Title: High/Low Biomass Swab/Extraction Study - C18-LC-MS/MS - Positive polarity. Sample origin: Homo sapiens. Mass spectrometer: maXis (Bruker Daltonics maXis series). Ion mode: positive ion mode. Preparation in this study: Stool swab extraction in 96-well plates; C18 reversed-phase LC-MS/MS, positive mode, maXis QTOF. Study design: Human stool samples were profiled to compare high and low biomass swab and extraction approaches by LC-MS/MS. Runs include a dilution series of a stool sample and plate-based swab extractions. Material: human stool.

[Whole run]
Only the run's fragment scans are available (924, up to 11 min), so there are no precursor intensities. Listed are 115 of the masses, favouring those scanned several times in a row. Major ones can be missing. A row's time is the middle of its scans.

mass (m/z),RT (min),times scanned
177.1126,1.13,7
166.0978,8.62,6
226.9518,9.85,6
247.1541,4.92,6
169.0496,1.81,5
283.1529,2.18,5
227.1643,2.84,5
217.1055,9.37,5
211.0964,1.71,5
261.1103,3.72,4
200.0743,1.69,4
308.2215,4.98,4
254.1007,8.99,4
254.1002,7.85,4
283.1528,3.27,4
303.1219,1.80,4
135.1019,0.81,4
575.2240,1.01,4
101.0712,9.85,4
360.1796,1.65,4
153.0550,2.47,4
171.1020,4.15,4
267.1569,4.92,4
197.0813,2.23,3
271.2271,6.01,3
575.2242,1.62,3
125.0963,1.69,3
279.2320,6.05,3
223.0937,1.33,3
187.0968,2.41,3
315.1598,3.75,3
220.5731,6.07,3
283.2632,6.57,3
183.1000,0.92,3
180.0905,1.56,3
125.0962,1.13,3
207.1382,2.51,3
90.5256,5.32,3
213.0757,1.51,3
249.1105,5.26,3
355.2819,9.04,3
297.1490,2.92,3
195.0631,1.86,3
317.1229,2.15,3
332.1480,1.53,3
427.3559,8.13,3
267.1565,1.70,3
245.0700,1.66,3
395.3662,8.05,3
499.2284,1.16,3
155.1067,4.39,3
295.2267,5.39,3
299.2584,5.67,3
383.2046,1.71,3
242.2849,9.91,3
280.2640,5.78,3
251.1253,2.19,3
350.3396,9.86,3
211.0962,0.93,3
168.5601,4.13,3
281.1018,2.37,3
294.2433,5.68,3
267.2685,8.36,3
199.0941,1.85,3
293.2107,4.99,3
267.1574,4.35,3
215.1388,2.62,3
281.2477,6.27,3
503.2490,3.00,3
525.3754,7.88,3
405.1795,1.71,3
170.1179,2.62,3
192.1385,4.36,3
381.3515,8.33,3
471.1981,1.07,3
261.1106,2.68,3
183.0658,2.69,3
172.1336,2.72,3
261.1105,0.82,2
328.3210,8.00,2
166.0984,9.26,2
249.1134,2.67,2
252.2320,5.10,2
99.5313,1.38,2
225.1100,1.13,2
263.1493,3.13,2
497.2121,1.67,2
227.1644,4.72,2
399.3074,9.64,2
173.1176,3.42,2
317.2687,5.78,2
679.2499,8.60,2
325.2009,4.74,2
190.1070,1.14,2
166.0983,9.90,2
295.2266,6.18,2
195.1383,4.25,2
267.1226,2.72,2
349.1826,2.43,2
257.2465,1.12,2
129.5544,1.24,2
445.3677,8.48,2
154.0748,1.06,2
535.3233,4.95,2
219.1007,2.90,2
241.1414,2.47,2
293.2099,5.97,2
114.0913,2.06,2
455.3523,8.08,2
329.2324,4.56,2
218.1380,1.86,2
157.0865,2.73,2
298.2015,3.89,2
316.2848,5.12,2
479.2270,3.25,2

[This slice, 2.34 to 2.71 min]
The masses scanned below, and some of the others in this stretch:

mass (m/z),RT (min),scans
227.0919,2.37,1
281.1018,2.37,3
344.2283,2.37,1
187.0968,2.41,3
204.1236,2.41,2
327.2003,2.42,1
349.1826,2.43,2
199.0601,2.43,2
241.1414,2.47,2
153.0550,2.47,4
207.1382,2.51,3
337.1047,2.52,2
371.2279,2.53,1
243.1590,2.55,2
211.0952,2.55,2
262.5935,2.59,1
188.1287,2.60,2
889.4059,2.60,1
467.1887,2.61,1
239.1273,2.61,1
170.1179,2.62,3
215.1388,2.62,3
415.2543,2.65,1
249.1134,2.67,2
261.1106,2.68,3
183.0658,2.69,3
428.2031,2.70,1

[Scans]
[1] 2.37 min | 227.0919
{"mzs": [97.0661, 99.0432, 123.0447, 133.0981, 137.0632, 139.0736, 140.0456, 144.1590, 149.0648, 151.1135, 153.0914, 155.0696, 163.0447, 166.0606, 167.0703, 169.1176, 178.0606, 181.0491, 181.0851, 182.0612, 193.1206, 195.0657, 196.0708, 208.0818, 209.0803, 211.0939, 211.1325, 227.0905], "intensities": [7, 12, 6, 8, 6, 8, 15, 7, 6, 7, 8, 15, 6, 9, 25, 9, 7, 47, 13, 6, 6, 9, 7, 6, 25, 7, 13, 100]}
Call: Composition C11H15O5+; not identified further. (p = 0.96).
Ranked candidates for C11H14O5 [M+H]+:
  COc1cc(C(=O)CCO)cc(OC)c1O, p=6%
  Chlamydosporol, COc1cc(=O)oc2c1COC(C)(O)C2C, p=4%
  other, p=90%
Peaks:
  227.0905: precursor
  209.0803: C11H13O4+ (H2O lost)
  195.0657: C10H11O4+ (CH4O lost)
  181.0851: C10H13O3+ (CH2O2 lost)
  181.0491: C9H9O4+ (C2H6O lost)
  167.0703: C9H11O3+ (C2H4O2 lost)
  155.0696: C8H11O3+ (C3H4O2 lost)
  153.0914: C9H13O2+ (C2H2O3 lost)
  123.0447: C7H7O2+
  99.0432: C5H7O2+
  97.0661: C6H9O+

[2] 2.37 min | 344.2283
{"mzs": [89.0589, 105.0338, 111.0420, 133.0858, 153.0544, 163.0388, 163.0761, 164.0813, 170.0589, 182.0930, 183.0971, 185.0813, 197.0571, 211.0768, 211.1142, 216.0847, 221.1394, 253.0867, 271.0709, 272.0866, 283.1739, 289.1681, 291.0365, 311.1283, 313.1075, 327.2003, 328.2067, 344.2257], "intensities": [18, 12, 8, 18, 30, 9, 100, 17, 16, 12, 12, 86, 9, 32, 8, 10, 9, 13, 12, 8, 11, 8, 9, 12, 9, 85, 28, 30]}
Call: Likely heptaethylene glycol, OCCOCCOCCOCCOCCOCCOCCO (C14H30O8, [M+NH4]+). This scan alone may not settle the call. (p = 0.83).
Ranked candidates for C14H30O8 [M+NH4]+:
  heptaethylene glycol, OCCOCCOCCOCCOCCOCCOCCO, p=83%
  other, p=17%
Peaks:
  344.2257: precursor
  327.2003: C14H31O8+ (NH3 lost)
  283.1739: C12H27O7+ (C2H7NO lost)
  185.0813: C9H13O4+
  163.0761: C10H11O2+
  153.0544: C8H9O3+
  133.0858: C6H13O3+
  105.0338: C7H5O+
  89.0589: C4H9O2+

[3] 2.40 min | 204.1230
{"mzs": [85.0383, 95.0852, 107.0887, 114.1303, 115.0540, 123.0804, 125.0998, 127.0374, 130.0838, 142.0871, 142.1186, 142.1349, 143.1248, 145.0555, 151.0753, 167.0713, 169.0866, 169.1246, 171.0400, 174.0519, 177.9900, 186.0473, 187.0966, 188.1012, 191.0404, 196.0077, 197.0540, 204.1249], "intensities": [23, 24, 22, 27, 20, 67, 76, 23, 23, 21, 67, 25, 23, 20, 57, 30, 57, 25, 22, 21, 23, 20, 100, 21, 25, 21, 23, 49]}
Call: Composition C9H18NO4+; not identified further.

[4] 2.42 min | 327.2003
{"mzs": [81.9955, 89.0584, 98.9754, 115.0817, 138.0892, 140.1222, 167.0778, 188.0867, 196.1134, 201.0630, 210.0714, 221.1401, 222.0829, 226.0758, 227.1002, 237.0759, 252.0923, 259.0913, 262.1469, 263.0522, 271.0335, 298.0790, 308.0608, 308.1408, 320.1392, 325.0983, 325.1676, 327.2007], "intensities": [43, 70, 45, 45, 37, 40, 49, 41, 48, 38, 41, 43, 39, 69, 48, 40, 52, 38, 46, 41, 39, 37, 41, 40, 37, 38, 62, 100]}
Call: Comes out with scan 2, and together they fit one molecule, C14H30O8, as [M+NH4]+ there and [M+H]+ here. So this ion is probably C14H31O8+.

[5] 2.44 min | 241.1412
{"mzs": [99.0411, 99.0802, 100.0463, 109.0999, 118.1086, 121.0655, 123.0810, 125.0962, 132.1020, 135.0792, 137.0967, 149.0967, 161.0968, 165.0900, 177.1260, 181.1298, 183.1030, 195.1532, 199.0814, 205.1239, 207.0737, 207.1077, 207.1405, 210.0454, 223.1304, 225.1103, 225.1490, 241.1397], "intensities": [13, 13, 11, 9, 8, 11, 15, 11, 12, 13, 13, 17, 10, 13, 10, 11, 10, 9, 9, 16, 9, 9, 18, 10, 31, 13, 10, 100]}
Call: Precursor loses H2O to 223.1304, CH2O2 + H2O to 177.1260, C5H8O4 to 109.0999. No confident formula. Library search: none.

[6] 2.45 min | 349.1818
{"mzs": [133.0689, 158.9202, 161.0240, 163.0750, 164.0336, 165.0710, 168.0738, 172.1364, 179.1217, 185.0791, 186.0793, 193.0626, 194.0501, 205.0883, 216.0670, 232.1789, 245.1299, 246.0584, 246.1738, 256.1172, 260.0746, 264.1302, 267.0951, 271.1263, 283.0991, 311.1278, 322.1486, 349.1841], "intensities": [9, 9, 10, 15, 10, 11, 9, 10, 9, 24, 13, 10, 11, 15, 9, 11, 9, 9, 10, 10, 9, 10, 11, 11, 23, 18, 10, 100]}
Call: Elutes with scan 2, and the two masses fit one molecule, C14H30O8, as [M+NH4]+ there and [M+Na]+ here. So this ion is probably C14H30NaO8+.

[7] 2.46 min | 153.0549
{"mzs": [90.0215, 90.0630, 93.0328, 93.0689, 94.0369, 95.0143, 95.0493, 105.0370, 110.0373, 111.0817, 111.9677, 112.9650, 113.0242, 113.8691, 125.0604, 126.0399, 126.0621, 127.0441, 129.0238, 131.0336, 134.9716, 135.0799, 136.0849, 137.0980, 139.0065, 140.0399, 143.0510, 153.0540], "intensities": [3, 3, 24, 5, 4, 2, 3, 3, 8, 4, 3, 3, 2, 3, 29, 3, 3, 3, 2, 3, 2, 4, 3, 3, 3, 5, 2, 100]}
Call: Ion C8H9O3+, likely [M+H]+ of C8H8O3; structure open. (p = 0.83).
Ranked candidates for C8H8O3 [M+H]+:
  3-methoxy-5-methylcyclohexa-3,5-diene-1,2-dione, COC1=CC(C)=CC(=O)C1=O, p=14%
  4-methoxy-3-methylcyclohexa-3,5-diene-1,2-dione, COC1=C(C)C(=O)C(=O)C=C1, p=8%
  Vanillin, COc1cc(C=O)ccc1O, p=5%
  other, p=73%
Peaks:
  153.0540: precursor
  125.0604: C7H9O2+ (CO lost)
  113.0242: C5H5O3+ (C3H4 lost)
  95.0493: C6H7O+ (C2H2O2 lost)
  95.0143: C5H3O2+ (C3H6O lost)
  93.0328: C6H5O+ (C2H4O2 lost)

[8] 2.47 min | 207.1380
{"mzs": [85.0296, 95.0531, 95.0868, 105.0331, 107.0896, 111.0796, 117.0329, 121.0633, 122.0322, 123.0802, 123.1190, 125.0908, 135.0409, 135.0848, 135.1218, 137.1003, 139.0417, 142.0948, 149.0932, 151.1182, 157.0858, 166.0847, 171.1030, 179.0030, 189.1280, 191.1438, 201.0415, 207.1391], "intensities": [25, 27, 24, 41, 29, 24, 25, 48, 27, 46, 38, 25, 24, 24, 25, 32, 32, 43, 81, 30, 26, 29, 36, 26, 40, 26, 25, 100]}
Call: Ion formula probably C13H19O2+. Much of the strong signal is not assigned to this ion.

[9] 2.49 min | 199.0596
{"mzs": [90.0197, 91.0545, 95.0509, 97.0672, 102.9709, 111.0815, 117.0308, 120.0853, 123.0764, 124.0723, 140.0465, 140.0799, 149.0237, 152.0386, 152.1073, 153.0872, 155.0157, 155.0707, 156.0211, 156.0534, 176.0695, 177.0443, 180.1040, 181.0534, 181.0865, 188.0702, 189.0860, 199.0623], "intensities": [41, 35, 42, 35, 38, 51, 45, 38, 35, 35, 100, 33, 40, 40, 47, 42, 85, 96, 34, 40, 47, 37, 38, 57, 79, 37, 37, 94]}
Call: Composition C9H11O5+; not identified further. This scan alone may not settle the call. Much of the strong signal is not assigned to this ion.

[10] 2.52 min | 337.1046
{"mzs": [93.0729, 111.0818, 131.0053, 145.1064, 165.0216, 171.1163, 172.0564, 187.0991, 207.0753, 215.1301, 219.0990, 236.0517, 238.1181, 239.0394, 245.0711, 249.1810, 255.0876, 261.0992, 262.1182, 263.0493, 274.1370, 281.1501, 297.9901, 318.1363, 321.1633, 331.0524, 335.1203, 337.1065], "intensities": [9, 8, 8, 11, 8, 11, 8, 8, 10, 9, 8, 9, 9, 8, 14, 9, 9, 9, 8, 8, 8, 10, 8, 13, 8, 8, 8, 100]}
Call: Ion formula probably C18H18NaO5+. This ion alone may not settle the call.

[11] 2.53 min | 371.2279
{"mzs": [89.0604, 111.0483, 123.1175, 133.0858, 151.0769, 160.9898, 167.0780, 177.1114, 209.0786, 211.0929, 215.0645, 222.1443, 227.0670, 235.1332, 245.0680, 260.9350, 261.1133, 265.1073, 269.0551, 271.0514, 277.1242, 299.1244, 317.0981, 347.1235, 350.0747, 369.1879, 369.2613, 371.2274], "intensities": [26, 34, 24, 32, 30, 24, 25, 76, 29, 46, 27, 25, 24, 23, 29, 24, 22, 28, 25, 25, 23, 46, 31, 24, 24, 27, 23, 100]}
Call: Ion formula probably C16H35O9+. This scan alone may not settle the call. Much of the strong signal is not assigned to this ion.

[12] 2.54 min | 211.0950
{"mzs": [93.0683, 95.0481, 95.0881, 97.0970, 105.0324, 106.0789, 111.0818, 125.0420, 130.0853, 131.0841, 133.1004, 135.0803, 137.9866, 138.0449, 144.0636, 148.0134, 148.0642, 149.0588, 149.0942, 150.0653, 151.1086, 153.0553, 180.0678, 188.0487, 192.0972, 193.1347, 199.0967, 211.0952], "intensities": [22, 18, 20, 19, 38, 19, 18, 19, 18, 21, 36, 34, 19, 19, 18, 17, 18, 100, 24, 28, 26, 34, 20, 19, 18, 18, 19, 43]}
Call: Ion formula probably C11H15O4+. This scan alone may not settle the call.

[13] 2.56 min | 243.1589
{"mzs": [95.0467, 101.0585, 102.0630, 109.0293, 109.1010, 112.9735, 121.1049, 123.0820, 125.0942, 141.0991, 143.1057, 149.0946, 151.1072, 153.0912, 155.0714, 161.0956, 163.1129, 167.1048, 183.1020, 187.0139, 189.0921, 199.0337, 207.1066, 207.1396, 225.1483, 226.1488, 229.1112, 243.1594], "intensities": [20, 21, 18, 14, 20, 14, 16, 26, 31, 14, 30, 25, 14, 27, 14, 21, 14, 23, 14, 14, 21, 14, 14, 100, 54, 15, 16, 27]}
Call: Ion formula probably C13H23O4+.

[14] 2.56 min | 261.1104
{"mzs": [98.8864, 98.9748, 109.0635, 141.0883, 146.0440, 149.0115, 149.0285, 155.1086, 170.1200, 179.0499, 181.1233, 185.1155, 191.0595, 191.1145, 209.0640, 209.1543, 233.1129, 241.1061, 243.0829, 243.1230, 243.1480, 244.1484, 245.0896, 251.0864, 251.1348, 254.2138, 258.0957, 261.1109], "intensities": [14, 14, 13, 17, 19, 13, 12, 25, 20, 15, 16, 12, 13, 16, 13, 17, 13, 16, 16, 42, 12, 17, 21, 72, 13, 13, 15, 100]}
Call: Ion formula probably C13H18NaO4+. This ion alone may not settle the call. Much of the strong signal is not assigned to this ion.

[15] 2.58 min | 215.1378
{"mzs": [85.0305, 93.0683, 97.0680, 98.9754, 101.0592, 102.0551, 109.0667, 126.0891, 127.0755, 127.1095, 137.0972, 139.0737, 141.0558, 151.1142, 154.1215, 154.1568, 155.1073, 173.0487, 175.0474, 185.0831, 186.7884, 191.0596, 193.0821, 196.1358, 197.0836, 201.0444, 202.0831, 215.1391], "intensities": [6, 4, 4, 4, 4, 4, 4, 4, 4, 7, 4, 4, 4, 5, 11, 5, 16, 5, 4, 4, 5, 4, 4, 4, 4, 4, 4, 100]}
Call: Composition C10H19N2O3+; not identified further. This scan alone may not settle the call.

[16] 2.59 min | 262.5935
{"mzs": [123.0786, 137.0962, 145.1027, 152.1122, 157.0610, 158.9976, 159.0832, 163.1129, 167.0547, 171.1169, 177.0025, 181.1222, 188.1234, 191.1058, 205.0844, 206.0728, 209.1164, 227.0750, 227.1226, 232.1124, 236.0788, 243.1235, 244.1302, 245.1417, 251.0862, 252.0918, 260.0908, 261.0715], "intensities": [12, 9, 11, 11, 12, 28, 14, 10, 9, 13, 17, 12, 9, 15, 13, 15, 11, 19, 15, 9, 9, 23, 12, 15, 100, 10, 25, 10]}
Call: No confident formula. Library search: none.

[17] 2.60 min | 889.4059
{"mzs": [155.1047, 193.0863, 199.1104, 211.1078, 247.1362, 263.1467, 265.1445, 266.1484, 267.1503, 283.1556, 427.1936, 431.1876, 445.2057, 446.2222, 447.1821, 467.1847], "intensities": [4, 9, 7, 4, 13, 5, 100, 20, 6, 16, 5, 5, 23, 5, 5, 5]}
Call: Ion formula probably C42H65O20+. (p = 0.68).
Peaks:
  467.1847: C30H27O5+
  447.1821: C27H27O6+
  283.1556: C15H23O5+
  265.1445: C15H21O4+
  263.1467: C12H23O6+
  199.1104: C14H15O+
  193.0863: C11H13O3+

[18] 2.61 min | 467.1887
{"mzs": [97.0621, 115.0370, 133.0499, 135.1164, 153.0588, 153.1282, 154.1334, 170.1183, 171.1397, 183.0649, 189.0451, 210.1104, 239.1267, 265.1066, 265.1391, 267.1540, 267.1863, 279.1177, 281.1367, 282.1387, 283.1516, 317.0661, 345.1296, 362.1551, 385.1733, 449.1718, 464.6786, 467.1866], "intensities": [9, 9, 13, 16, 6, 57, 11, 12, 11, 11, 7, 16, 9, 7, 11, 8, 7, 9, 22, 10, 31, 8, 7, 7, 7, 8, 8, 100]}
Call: Ion formula probably C21H32NaO10+. This ion alone may not settle the call. (p = 0.71).
Peaks:
  467.1866: precursor
  345.1296: C17H22NaO6+
  265.1391: C13H22NaO4+
  183.0649: C9H11O4+
  171.1397: C10H19O2+
  153.1282: C10H17O+
  135.1164: C10H15+
  133.0499: C5H9O4+
  115.0370: C3H8NaO3+
  97.0621: C4H10NaO+

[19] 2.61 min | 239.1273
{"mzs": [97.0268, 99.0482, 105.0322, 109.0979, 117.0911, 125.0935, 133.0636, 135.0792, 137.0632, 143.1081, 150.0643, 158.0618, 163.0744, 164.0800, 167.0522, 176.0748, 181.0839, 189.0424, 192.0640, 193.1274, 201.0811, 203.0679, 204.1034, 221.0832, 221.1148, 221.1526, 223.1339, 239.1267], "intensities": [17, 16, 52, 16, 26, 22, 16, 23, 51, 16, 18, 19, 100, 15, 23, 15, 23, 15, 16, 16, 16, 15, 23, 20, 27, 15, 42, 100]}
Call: Ion formula probably C13H19O4+. Much of the strong signal is not assigned to this ion.

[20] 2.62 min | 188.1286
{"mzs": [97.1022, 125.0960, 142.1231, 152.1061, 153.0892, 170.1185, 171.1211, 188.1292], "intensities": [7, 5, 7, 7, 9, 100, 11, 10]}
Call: Level 3: related to the [M+H]+ ion of Azelaic acid, O=C(O)CCCCCCCC(=O)O, with +HN -O (-0.9840 Da). That gives C9H17NO3 ([M+H]+). The link is tentative.
Peaks:
  188.1292: precursor
  170.1185: C9H16NO2+ (H2O lost)
  152.1061: C9H14NO+ (2 H2O lost)
  142.1231: C8H16NO+ (CH2O2 lost)
  125.0960: C8H13O+ (CH5NO2 lost)
  97.1022: C7H13+ (C2H5NO3 lost)

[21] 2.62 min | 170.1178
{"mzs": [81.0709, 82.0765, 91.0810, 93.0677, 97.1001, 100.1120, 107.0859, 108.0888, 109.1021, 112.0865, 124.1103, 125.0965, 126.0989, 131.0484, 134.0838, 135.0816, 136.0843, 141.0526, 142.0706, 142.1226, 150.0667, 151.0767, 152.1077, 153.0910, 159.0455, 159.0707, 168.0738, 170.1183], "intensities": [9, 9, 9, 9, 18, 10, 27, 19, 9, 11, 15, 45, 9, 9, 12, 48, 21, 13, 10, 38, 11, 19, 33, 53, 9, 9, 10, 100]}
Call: Composition C9H16NO2+; not identified further. (p = 0.98).
Peaks:
  170.1183: precursor
  153.0910: C9H13O2+ (NH3 lost)
  152.1077: C9H14NO+ (H2O lost)
  142.1226: C8H16NO+ (CO lost)
  135.0816: C9H11O+ (H2O + NH3 lost)
  125.0965: C8H13O+ (CH3NO lost)
  109.1021: C8H13+ (CH3NO2 lost)
  107.0859: C8H11+ (CH5NO2 lost)
  100.1120: C6H14N+ (C3H2O2 lost)
  97.1001: C7H13+ (C2H3NO2 lost)
  81.0709: C6H9+ (C3H7NO2 lost)

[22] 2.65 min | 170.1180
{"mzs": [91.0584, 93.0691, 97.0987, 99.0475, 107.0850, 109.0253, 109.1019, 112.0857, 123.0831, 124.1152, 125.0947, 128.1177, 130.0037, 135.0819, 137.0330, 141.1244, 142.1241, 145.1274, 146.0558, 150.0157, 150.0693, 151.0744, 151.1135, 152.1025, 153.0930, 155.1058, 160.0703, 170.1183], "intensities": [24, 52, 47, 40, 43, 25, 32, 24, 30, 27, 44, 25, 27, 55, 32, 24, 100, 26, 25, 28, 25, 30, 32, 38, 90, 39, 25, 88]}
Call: Composition C9H16NO2+; not identified further. Much of the strong signal is not assigned to this ion.

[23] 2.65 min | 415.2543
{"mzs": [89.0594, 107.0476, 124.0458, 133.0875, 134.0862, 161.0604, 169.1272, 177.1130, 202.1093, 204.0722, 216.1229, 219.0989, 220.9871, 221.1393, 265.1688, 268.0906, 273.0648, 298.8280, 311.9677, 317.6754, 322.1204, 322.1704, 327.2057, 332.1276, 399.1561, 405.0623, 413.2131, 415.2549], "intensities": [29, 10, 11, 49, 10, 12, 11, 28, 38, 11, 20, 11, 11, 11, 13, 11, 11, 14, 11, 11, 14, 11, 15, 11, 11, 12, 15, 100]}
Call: Composition C18H39O10+; not identified further. This scan alone may not settle the call. Much of the strong signal is not assigned to this ion.

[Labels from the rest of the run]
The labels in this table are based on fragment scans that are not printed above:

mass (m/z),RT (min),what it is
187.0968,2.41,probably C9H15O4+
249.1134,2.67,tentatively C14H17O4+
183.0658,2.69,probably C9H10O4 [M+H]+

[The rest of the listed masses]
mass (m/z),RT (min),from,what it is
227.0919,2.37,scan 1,C11H15O5+
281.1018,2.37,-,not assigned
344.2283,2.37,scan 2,"likely heptaethylene glycol, C14H30O8 [M+NH4]+, usually a lab contaminant"
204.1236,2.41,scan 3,probably C9H18NO4+
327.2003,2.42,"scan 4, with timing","probably [M+H]+ of the molecule that gives 344.2283 (likely heptaethylene glycol), usually a lab contaminant"
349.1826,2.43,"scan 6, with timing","probably [M+Na]+ of the molecule that gives 344.2283 (likely heptaethylene glycol), usually a lab contaminant"
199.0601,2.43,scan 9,probably C9H11O5+ (the spectrum may be mixed)
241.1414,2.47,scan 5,not assigned
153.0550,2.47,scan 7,probably C8H8O3 [M+H]+
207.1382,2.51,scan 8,tentatively C13H19O2+ (the spectrum may be mixed)
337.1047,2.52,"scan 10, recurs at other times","tentatively C18H18NaO5+ (perhaps background, or a peak's tail)"
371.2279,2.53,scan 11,tentatively C16H35O9+ (the spectrum may be mixed)
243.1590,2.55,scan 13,tentatively C13H23O4+
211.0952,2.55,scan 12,tentatively C11H15O4+
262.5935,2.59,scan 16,not assigned
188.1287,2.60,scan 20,probably C9H17NO3 [M+H]+
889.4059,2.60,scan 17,tentatively C42H65O20+
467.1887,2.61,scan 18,tentatively C21H32NaO10+
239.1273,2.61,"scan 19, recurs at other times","tentatively C13H19O4+ (the spectrum may be mixed) (perhaps background, or a peak's tail)"
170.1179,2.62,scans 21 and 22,C9H16NO2+
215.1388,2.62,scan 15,probably C10H19N2O3+
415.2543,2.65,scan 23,probably C18H39O10+ (the spectrum may be mixed)
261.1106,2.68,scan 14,tentatively C13H18NaO4+ (the spectrum may be mixed)
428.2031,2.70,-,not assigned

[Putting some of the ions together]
- At 2.37 min, 3 masses probably come from one molecule, likely heptaethylene glycol (C14H30O8), usually a lab contaminant: 344.2283 [M+NH4]+, 327.2003 [M+H]+ and 349.1826 [M+Na]+.